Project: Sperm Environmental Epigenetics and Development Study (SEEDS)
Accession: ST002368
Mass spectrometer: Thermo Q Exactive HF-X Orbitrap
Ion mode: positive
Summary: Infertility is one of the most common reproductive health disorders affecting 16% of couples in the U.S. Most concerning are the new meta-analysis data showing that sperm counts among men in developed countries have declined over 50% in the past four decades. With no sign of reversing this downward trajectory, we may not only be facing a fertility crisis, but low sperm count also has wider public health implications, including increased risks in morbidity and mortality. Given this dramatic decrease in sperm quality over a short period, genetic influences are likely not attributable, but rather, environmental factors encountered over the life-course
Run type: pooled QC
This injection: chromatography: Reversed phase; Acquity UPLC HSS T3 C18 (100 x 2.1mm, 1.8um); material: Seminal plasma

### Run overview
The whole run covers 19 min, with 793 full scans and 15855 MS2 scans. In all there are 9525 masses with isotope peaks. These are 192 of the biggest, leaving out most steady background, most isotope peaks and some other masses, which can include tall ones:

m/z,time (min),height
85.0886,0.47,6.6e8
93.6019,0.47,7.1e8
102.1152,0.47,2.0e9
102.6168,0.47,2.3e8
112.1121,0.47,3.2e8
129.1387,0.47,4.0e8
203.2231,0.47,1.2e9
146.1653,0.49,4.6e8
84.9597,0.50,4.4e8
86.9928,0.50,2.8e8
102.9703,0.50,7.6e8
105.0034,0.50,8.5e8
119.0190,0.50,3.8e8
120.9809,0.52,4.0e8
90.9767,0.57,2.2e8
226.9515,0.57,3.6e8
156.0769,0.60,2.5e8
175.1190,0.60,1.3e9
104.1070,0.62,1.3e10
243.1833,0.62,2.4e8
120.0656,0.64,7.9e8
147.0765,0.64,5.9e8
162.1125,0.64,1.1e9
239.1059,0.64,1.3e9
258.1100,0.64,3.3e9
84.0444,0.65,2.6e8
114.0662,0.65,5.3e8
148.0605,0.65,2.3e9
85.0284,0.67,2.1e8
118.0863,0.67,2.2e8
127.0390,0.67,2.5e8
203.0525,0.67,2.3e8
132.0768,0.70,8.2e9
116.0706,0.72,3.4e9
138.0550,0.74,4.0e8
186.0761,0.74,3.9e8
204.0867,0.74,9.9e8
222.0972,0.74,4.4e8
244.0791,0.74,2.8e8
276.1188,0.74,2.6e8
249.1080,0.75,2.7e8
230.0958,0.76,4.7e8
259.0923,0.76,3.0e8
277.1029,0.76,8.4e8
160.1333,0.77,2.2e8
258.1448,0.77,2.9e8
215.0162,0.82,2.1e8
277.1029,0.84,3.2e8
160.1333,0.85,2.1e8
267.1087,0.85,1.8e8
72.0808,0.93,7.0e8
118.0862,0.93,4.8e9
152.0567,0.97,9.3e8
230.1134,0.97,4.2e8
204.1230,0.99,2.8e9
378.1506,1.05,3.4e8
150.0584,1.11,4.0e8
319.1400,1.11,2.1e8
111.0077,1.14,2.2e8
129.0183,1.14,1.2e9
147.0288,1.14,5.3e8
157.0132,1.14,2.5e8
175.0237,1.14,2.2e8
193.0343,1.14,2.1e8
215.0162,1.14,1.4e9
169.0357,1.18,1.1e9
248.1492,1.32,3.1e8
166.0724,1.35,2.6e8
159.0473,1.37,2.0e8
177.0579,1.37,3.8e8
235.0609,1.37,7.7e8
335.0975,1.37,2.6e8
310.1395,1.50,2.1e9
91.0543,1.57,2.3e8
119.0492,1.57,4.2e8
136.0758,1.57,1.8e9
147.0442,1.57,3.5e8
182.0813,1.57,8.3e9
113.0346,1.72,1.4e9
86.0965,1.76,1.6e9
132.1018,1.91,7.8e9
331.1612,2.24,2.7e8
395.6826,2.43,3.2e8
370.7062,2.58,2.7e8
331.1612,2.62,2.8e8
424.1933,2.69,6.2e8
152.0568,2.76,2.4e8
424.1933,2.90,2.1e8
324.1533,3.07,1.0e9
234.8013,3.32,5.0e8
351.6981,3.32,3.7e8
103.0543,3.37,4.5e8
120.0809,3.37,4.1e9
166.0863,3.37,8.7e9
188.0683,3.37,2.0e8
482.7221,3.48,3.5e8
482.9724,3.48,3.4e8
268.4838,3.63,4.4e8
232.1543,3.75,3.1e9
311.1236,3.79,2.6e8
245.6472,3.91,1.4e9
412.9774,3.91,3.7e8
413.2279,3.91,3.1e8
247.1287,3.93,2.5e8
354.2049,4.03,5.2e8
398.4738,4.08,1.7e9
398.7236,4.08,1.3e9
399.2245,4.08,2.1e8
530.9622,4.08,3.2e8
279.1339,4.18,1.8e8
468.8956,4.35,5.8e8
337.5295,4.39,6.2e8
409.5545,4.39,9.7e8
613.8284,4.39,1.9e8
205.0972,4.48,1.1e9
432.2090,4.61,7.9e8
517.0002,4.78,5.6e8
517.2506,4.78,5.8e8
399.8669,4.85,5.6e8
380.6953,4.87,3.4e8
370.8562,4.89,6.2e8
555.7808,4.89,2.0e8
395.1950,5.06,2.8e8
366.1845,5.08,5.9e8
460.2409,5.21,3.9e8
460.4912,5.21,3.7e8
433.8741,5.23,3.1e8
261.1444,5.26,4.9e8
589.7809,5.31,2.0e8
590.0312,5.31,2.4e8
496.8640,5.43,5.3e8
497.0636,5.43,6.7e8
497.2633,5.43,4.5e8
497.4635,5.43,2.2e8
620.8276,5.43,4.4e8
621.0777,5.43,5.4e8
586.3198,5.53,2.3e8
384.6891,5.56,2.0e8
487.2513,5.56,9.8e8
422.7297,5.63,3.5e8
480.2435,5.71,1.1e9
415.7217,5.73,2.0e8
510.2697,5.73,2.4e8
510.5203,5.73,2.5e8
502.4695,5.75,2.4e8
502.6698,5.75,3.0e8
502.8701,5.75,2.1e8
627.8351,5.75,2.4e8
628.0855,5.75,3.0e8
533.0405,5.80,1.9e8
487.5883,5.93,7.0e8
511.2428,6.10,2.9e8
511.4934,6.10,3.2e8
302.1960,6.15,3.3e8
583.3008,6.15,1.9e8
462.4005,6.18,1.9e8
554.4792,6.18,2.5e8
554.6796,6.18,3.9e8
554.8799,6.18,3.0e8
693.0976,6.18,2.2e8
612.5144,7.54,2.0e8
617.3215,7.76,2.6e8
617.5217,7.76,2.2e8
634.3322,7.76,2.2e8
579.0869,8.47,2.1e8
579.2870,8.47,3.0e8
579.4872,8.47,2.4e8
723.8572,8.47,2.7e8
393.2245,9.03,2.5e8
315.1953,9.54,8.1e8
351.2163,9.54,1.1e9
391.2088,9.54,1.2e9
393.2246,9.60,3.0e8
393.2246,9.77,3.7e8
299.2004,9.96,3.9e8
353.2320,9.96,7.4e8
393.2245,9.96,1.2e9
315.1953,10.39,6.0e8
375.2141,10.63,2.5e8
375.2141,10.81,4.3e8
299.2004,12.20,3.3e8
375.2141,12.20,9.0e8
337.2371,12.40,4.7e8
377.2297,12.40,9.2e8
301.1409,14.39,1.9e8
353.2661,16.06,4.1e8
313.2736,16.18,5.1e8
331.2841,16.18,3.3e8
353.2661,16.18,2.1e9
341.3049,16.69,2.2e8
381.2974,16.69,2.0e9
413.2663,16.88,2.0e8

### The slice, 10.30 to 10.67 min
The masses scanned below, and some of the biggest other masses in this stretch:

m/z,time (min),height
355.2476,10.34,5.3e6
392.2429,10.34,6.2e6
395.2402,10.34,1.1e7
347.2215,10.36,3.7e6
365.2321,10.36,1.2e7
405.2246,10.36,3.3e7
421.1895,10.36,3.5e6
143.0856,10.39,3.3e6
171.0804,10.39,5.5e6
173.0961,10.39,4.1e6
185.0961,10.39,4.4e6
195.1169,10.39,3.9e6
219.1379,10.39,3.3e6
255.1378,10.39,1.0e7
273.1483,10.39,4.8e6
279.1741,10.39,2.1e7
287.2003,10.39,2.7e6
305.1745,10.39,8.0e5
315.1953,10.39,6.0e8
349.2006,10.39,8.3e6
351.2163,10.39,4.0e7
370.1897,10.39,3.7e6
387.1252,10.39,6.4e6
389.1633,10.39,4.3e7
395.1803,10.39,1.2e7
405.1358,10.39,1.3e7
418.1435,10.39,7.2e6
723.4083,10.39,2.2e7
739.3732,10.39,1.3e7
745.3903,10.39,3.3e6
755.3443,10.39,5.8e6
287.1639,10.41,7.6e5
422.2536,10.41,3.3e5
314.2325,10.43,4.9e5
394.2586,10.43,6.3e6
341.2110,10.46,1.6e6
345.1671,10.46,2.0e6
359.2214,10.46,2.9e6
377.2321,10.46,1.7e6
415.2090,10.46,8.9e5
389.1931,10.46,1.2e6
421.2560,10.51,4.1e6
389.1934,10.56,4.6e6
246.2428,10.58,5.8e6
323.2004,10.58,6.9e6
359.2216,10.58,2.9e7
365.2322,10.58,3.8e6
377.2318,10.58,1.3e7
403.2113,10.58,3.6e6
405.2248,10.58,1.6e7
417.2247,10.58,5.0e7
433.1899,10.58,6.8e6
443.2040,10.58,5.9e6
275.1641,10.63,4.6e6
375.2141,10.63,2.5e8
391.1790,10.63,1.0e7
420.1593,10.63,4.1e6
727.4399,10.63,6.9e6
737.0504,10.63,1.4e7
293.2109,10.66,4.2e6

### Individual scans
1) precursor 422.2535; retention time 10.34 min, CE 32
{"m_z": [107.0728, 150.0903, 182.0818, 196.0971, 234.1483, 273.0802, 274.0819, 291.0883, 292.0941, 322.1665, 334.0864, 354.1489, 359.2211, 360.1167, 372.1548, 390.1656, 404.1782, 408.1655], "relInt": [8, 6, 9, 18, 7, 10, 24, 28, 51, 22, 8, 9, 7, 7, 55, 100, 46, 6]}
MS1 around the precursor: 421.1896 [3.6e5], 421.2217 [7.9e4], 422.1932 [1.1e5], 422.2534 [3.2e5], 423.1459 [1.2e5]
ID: Ion formula probably C23H36NO6+. A better scan would help confirm this.

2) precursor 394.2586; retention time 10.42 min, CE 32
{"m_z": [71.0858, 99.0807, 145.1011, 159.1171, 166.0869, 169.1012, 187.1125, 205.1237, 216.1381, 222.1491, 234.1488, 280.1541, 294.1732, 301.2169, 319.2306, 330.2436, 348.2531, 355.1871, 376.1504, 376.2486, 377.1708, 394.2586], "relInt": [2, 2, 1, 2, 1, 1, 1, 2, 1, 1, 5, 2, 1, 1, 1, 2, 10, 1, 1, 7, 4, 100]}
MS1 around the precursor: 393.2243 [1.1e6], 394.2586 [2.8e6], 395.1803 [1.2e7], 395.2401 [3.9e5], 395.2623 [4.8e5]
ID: The ion is C22H36NO5+. (p = 0.99).
Peak assignments: 71.0858 = C5H11+ | 99.0807 = C6H11O+ | 145.1011 = C11H13+ | 159.1171 = C12H15+ | 166.0869 = C9H12NO2+ | 169.1012 = C13H13+ | 187.1125 = C13H15O+ | 216.1381 = C14H18NO+ | 222.1491 = C13H20NO2+ | 234.1488 = C14H20NO2+ | 280.1541 = C15H22NO4+ | 301.2169 = C20H29O2+ | 330.2436 = C21H32NO2+ | 348.2531 = C21H34NO3+ | 376.2486 = C22H34NO4+ | 394.2586 = C22H36NO5+ precursor

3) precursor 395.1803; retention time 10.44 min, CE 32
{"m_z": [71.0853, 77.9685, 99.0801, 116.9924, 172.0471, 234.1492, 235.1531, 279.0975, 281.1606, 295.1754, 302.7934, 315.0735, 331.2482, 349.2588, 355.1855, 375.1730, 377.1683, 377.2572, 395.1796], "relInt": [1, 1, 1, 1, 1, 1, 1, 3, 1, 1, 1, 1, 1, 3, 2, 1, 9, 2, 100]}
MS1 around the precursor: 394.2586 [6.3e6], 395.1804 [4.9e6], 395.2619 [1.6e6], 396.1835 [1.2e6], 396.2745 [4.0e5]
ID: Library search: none. No confident formula. By mass alone: 99.0801 C6H11O+, 71.0853 C5H11+.

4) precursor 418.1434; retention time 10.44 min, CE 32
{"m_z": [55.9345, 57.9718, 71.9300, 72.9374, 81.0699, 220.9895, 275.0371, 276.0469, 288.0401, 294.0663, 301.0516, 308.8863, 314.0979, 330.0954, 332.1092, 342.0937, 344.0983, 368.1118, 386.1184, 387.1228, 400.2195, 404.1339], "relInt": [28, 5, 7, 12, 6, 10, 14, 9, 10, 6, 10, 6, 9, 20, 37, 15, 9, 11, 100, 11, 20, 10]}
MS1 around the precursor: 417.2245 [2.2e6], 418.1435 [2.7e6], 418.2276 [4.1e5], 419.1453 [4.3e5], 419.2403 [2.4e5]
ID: Likely iron adduct ion: FeC18H33NO4Cl+. (p = 0.77)

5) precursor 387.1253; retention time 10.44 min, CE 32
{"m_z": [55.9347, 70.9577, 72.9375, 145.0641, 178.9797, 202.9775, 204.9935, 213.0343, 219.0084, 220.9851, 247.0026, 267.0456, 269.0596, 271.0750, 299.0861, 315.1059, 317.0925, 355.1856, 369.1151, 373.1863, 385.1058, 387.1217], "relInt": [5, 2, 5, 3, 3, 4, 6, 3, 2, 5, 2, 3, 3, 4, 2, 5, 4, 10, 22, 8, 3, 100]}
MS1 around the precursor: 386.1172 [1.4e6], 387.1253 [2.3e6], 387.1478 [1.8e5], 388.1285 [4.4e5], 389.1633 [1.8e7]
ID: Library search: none. No confident formula. Neutral losses: H2O to 369.1151.

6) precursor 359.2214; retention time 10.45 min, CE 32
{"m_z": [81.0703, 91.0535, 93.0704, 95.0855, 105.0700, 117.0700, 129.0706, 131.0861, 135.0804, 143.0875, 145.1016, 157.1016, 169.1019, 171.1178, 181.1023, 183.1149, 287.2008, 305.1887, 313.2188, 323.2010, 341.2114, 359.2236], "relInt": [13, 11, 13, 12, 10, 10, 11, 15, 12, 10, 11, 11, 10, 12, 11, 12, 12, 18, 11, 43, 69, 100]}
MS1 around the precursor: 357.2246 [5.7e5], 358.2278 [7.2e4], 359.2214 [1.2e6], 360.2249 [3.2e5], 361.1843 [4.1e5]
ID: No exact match. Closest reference: a known compound, CC(CCC(=O)O)C1CCC2C3C(=O)CC4CC(=O)CCC4(C)C3CCC12C ([M+H]+ 389.2686), shifted by -30.0470 (-C2H6). (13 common, 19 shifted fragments) Formula C22H30O4, [M+H]+. Treat the relationship as a lead only.
Peak assignments: 81.0703 = C6H9+ | 91.0535 = C7H7+ | 93.0704 = C7H9+ | 95.0855 = C7H11+ | 105.0700 = C8H9+ | 117.0700 = C9H9+ | 129.0706 = C10H9+ | 131.0861 = C10H11+ | 145.1016 = C11H13+ | 157.1016 = C12H13+ | 169.1019 = C13H13+ | 171.1178 = C13H15+ | 181.1023 = C14H13+ | 323.2010 = C22H27O2+ | 341.2114 = C22H29O3+ | 359.2236 = C22H31O4+ precursor

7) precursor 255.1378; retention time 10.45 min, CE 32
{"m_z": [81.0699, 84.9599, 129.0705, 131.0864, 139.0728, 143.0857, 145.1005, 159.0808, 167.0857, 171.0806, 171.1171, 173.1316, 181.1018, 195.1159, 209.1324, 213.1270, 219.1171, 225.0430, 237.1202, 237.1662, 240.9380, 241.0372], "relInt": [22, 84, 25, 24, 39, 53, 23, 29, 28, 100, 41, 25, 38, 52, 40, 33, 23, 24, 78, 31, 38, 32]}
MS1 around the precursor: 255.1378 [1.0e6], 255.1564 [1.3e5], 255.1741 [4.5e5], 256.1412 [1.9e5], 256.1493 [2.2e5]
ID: The ion is C17H19O2+. Another ion of the same compound would help confirm this. (p = 0.92).
Peak assignments: 81.0699 = C6H9+ | 129.0705 = C10H9+ | 131.0864 = C10H11+ | 143.0857 = C11H11+ | 145.1005 = C11H13+ | 159.0808 = C11H11O+ | 167.0857 = C13H11+ | 171.0806 = C12H11O+ | 171.1171 = C13H15+ | 181.1018 = C14H13+ | 209.1324 = C16H17+ | 213.1270 = C15H17O+ | 219.1171 = C17H15+

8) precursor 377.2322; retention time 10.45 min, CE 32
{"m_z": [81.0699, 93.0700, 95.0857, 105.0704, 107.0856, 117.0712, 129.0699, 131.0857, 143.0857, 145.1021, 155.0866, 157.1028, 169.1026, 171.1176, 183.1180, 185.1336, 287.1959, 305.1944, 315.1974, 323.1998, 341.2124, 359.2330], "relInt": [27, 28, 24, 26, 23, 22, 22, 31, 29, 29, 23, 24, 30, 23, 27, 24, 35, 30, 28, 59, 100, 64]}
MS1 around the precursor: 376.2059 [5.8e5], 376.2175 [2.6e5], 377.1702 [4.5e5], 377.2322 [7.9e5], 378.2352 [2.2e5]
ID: The ion is C22H33O5+. (p = 1.00).
Peak assignments: 81.0699 = C6H9+ | 93.0700 = C7H9+ | 95.0857 = C7H11+ | 105.0704 = C8H9+ | 107.0856 = C8H11+ | 129.0699 = C10H9+ | 131.0857 = C10H11+ | 143.0857 = C11H11+ | 145.1021 = C11H13+ | 155.0866 = C12H11+ | 171.1176 = C13H15+ | 183.1180 = C14H15+ | 185.1336 = C14H17+ | 323.1998 = C22H27O2+ | 341.2124 = C22H29O3+

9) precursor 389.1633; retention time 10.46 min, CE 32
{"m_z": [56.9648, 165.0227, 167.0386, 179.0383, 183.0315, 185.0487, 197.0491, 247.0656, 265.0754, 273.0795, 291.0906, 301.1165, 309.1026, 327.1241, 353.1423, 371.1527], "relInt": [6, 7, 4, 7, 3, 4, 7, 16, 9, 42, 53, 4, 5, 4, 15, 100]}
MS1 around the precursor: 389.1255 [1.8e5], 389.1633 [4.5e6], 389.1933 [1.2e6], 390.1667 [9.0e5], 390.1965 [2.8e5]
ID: Likely metal adduct ion. (p = 0.53)

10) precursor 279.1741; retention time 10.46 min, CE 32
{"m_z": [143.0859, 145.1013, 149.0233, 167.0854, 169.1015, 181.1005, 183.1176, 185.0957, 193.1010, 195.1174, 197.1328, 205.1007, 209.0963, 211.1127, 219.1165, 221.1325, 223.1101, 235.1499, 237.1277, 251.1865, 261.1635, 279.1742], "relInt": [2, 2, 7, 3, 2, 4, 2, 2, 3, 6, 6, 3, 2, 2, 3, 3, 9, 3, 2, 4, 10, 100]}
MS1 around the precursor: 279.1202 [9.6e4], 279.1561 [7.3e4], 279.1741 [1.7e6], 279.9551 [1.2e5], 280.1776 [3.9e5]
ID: The ion is C20H23O+. Another ion of the same compound would help confirm this. (p = 0.98).
Peak assignments: 143.0859 = C11H11+ | 145.1013 = C11H13+ | 167.0854 = C13H11+ | 169.1015 = C13H13+ | 181.1005 = C14H13+ | 183.1176 = C14H15+ | 185.0957 = C13H13O+ | 193.1010 = C15H13+ | 195.1174 = C15H15+ | 197.1328 = C15H17+ | 205.1007 = C16H13+ | 209.0963 = C15H13O+ | 211.1127 = C15H15O+ | 219.1165 = C17H15+ | 221.1325 = C17H17+ | 237.1277 = C17H17O+ | 261.1635 = C20H21+ | 279.1742 = C20H23O+ precursor

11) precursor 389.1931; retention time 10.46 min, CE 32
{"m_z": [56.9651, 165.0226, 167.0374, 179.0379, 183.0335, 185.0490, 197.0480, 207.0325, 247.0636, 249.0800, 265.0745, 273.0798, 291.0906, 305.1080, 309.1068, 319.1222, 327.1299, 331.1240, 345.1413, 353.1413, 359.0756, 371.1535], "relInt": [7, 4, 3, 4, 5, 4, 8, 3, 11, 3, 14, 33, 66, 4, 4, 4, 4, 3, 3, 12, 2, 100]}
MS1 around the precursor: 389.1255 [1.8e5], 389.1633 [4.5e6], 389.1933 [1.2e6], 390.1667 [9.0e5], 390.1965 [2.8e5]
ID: Ion formula probably C20H30NaO6+. Another ion of the same compound would help confirm this. The spectrum may be mixed.

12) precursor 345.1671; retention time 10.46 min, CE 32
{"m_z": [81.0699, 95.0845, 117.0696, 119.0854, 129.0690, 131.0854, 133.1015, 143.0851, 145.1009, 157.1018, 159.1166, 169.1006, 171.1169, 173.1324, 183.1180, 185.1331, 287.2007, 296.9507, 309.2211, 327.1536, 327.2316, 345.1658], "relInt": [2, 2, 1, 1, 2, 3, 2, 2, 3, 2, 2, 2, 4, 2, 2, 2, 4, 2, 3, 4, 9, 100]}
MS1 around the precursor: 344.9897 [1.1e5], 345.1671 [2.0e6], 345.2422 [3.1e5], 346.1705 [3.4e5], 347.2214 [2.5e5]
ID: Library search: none. No confident formula. By mass alone: 173.1324 C13H17+, 171.1169 C13H15+, 159.1166 C12H15+, 157.1018 C12H13+, 145.1009 C11H13+, 143.0851 C11H11+, 133.1015 C10H13+, 131.0854 C10H11+, 119.0854 C9H11+, 117.0696 C9H9+, 81.0699 C6H9+.

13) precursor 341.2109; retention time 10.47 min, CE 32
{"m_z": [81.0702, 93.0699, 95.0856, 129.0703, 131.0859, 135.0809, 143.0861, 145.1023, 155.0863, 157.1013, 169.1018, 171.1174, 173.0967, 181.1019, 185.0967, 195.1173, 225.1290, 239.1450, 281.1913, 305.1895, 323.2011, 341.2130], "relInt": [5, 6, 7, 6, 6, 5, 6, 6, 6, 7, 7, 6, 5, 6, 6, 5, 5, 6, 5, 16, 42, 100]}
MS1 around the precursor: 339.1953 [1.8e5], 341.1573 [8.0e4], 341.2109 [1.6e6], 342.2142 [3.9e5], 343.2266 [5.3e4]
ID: Appears at about the same time as scan 6, and the two masses fit one molecule, C22H30O4, as [M+H]+ there and [M+H-H2O]+ here. The ion is then C22H29O3+.
Peak assignments: 81.0702 = C6H9+ | 93.0699 = C7H9+ | 95.0856 = C7H11+ | 129.0703 = C10H9+ | 131.0859 = C10H11+ | 135.0809 = C9H11O+ | 143.0861 = C11H11+ | 155.0863 = C12H11+ | 157.1013 = C12H13+ | 169.1018 = C13H13+ | 171.1174 = C13H15+ | 173.0967 = C12H13O+ | 181.1019 = C14H13+ | 185.0967 = C13H13O+ | 195.1173 = C15H15+ | 281.1913 = C20H25O+ | 305.1895 = C22H25O+ | 323.2011 = C22H27O2+ | 341.2130 = C22H29O3+ precursor

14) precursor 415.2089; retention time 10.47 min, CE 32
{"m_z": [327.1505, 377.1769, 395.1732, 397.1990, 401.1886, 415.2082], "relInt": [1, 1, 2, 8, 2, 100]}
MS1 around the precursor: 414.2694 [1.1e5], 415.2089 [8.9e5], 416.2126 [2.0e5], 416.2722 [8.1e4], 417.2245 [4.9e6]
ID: Ion formula probably C22H32NaO6+. (p = 0.89).
Peak assignments: 397.1990 = C22H30NaO5+ | 415.2082 = C22H32NaO6+ precursor

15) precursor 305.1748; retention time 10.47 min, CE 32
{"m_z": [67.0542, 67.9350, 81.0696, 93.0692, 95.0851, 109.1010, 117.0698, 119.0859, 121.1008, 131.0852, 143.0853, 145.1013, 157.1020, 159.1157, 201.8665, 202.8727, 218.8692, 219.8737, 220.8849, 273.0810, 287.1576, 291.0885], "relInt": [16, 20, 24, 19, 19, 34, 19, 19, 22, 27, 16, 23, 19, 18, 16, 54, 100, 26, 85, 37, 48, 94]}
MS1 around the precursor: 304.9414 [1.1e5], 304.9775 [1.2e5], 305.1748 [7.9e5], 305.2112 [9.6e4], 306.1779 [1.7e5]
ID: Ion formula probably C18H25O4+. Much of the strong signal is not assigned to this ion.

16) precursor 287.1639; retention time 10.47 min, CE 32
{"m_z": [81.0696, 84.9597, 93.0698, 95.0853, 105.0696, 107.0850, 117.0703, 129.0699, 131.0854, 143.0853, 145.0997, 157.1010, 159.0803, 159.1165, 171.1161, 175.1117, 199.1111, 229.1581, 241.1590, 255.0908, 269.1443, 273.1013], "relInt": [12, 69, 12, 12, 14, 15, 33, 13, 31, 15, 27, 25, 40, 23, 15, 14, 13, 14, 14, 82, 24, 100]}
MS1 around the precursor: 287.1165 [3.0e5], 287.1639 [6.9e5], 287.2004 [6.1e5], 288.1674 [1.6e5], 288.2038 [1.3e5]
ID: Ion formula probably C18H23O3+. (p = 0.63) The spectrum may be mixed.
Peak assignments: 81.0696 = C6H9+ | 93.0698 = C7H9+ | 95.0853 = C7H11+ | 105.0696 = C8H9+ | 107.0850 = C8H11+ | 117.0703 = C9H9+ | 129.0699 = C10H9+ | 131.0854 = C10H11+ | 143.0853 = C11H11+ | 157.1010 = C12H13+ | 159.0803 = C11H11O+ | 159.1165 = C12H15+ | 171.1161 = C13H15+ | 175.1117 = C12H15O+ | 199.1111 = C14H15O+ | 229.1581 = C16H21O+ | 241.1590 = C17H21O+

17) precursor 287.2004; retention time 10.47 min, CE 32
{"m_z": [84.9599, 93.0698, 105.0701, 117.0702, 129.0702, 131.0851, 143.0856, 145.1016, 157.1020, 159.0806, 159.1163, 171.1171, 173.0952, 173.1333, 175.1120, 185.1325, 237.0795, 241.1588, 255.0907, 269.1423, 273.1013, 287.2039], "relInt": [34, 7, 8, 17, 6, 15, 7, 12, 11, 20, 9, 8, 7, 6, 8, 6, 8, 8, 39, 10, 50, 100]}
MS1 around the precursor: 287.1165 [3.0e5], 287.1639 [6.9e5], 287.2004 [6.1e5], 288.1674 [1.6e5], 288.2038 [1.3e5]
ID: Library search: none. No confident formula. By mass alone: 171.1171 C13H15+, 145.1016 C11H13+, 143.0856 C11H11+, 131.0851 C10H11+, 129.0702 C10H9+, 117.0702 C9H9+, 105.0701 C8H9+, 93.0698 C7H9+. The spectrum may be mixed.

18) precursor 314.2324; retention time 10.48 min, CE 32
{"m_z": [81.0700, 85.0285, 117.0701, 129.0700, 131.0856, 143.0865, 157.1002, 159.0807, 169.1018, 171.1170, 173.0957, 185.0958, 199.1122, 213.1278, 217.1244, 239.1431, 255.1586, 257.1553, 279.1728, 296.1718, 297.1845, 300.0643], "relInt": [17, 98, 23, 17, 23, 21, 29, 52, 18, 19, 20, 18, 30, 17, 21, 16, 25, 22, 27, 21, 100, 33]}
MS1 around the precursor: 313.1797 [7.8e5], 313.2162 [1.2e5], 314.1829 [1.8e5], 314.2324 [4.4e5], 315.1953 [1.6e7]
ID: The ion is C17H32NO4+. (p = 0.94). Class: Fatty Acyls.
Peak assignments: 81.0700 = C6H9+ | 85.0285 = C4H5O2+ | 117.0701 = C9H9+ | 129.0700 = C10H9+ | 131.0856 = C10H11+ | 143.0865 = C11H11+ | 159.0807 = C11H11O+ | 169.1018 = C13H13+ | 171.1170 = C13H15+ | 255.1586 = C14H23O4+

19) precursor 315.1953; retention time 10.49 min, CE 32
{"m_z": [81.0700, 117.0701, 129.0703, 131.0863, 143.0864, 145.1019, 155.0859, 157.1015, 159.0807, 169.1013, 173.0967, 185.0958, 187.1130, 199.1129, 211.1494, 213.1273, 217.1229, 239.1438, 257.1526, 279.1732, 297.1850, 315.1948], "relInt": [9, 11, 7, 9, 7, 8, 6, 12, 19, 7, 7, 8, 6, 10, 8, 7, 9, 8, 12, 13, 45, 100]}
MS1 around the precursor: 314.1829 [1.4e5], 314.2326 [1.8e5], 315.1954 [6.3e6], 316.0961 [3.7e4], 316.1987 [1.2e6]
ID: The ion is C20H27O3+. (p = 1.00).
Peak assignments: 81.0700 = C6H9+ | 117.0701 = C9H9+ | 129.0703 = C10H9+ | 131.0863 = C10H11+ | 143.0864 = C11H11+ | 145.1019 = C11H13+ | 155.0859 = C12H11+ | 157.1015 = C12H13+ | 159.0807 = C11H11O+ | 169.1013 = C13H13+ | 173.0967 = C12H13O+ | 185.0958 = C13H13O+ | 213.1273 = C15H17O+ | 217.1229 = C14H17O2+ | 239.1438 = C17H19O+ | 297.1850 = C20H25O2+ | 315.1948 = C20H27O3+ precursor

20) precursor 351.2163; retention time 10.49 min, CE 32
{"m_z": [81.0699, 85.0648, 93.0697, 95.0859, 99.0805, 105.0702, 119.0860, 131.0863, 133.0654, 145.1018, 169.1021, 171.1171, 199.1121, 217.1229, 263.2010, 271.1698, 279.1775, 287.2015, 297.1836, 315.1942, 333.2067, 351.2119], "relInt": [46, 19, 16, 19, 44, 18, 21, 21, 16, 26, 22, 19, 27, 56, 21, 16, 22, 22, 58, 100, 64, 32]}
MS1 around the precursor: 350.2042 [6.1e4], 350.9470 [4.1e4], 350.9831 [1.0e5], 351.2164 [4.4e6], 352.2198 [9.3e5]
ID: Likely formula C20H30O5 ([M+H]+, ion C20H31O5+). (p = 0.74).
Peak assignments: 81.0699 = C6H9+ | 85.0648 = C5H9O+ | 93.0697 = C7H9+ | 95.0859 = C7H11+ | 99.0805 = C6H11O+ | 105.0702 = C8H9+ | 119.0860 = C9H11+ | 131.0863 = C10H11+ | 133.0654 = C9H9O+ | 145.1018 = C11H13+ | 169.1021 = C13H13+ | 171.1171 = C13H15+ | 217.1229 = C14H17O2+ | 263.2010 = C17H27O2+ | 271.1698 = C18H23O2+ | 287.2015 = C19H27O2+ | 333.2067 = C20H29O4+

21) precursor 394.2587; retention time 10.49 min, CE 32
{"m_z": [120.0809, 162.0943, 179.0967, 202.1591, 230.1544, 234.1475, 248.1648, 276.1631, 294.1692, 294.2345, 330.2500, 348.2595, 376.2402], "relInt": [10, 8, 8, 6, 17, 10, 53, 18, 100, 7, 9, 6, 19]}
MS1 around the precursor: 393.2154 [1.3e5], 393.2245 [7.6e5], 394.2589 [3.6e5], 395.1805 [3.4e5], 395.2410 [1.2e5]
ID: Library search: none. Tentative formulas, best first: C22H36NO5+ 0.79. Under C22H36NO5+: fragment formulas: 294.1692 C16H24NO4+, 248.1648 C15H22NO2+, 230.1544 C15H20NO+, 202.1591 C14H20N+.

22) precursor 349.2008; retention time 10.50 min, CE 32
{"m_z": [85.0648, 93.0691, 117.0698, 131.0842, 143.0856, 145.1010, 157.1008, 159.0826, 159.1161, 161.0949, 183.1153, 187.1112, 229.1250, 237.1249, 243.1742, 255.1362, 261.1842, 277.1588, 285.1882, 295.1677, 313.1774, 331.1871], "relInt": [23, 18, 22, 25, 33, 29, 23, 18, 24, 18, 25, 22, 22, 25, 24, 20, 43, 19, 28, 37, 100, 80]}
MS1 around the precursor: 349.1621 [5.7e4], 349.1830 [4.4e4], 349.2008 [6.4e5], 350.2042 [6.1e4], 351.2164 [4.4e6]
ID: The ion is C20H29O5+. A better scan would help confirm this.

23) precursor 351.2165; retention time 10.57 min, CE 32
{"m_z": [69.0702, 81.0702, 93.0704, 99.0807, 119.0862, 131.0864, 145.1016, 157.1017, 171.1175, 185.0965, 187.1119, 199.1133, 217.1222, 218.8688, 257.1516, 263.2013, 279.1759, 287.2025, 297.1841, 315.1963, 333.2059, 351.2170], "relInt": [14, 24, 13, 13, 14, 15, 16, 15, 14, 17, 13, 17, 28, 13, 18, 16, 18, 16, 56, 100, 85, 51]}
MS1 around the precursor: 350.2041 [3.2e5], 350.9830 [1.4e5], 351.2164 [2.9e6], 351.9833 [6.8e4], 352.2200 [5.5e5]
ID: The ion is C20H31O5+. (p = 1.00).
Peak assignments: 69.0702 = C5H9+ | 81.0702 = C6H9+ | 93.0704 = C7H9+ | 99.0807 = C6H11O+ | 119.0862 = C9H11+ | 131.0864 = C10H11+ | 145.1016 = C11H13+ | 157.1017 = C12H13+ | 171.1175 = C13H15+ | 185.0965 = C13H13O+ | 187.1119 = C13H15O+ | 217.1222 = C14H17O2+ | 263.2013 = C17H27O2+ | 297.1841 = C20H25O2+ | 315.1963 = C20H27O3+ | 333.2059 = C20H29O4+ | 351.2170 = C20H31O5+ precursor

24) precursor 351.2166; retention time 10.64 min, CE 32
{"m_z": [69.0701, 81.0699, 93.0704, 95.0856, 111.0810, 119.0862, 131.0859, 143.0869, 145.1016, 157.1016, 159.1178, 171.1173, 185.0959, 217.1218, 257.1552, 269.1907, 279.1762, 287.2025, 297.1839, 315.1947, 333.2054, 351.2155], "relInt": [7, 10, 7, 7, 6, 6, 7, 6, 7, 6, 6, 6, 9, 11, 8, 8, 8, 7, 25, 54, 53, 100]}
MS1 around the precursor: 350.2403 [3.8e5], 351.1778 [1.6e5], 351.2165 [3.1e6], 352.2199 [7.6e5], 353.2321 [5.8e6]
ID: Likely formula C20H30O5 ([M+H]+, ion C20H31O5+). (p = 0.73).
Peak assignments: 69.0701 = C5H9+ | 81.0699 = C6H9+ | 93.0704 = C7H9+ | 95.0856 = C7H11+ | 111.0810 = C7H11O+ | 119.0862 = C9H11+ | 131.0859 = C10H11+ | 145.1016 = C11H13+ | 157.1016 = C12H13+ | 159.1178 = C12H15+ | 171.1173 = C13H15+ | 185.0959 = C13H13O+ | 217.1218 = C14H17O2+ | 269.1907 = C19H25O+ | 315.1947 = C20H27O3+ | 333.2054 = C20H29O4+ | 351.2155 = C20H31O5+ precursor

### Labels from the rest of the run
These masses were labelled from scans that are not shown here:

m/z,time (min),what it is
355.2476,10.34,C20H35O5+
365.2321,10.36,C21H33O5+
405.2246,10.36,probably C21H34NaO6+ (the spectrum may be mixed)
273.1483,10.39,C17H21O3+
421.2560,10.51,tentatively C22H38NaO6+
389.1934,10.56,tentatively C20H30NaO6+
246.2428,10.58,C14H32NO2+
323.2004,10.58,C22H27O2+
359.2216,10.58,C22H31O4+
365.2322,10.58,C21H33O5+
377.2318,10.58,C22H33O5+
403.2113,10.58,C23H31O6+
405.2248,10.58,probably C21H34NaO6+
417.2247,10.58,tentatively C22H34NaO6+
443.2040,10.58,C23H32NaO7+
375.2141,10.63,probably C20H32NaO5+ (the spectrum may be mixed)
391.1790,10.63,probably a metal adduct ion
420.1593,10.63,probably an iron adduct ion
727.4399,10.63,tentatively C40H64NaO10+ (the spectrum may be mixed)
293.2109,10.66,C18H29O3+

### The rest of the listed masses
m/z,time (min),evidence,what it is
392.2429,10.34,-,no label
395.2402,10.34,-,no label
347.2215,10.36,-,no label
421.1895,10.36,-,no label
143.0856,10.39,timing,probably an in-source fragment of the molecule that gives 349.2006 (C20H29O5+)
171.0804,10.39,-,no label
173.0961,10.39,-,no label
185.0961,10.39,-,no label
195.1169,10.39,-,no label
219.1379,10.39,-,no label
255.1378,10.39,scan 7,probably C17H19O2+
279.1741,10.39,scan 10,probably C20H23O+
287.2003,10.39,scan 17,no label
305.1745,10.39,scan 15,tentatively C18H25O4+ (the spectrum may be mixed)
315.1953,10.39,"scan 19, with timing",probably [M+H-2H2O]+ of the molecule that gives 351.2163 (C20H30O5)
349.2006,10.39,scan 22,probably C20H29O5+
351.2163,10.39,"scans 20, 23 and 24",probably C20H30O5 [M+H]+
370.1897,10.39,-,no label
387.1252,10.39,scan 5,no label
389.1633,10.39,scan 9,probably a metal adduct ion
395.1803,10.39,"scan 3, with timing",probably [M+2Na-H]+ of the molecule that gives 351.2163 (C20H30O5)
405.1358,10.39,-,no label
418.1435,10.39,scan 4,probably an iron adduct ion
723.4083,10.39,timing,probably [2M+Na]+ of the molecule that gives 351.2163 (C20H30O5)
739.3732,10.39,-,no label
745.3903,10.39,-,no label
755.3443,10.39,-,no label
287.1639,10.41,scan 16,tentatively C18H23O3+ (the spectrum may be mixed)
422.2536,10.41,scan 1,tentatively C23H36NO6+
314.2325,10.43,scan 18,C17H32NO4+
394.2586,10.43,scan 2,C22H36NO5+
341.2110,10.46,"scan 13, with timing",probably [M+H-2H2O]+ of the molecule that gives 377.2321 (C22H32O5)
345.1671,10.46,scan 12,no label
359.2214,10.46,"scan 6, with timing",probably [M+H-H2O]+ of the molecule that gives 377.2321 (C22H32O5)
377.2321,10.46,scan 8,"C22H33O5+, which with 359.2214 and 341.2110 fits [M+H]+ of C22H32O5"
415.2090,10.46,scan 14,tentatively C22H32NaO6+
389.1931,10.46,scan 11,tentatively C20H30NaO6+ (the spectrum may be mixed)
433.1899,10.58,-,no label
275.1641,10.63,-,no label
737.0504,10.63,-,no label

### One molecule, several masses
- At 10.39 min, 4 masses probably come from one molecule, C20H30O5: 351.2163 [M+H]+, 315.1953 [M+H-2H2O]+, 395.1803 [M+2Na-H]+ and 723.4083 [2M+Na]+.
- At 10.46 min, 3 masses probably come from one molecule, C22H32O5: 377.2321 [M+H]+, 359.2214 [M+H-H2O]+ and 341.2110 [M+H-2H2O]+.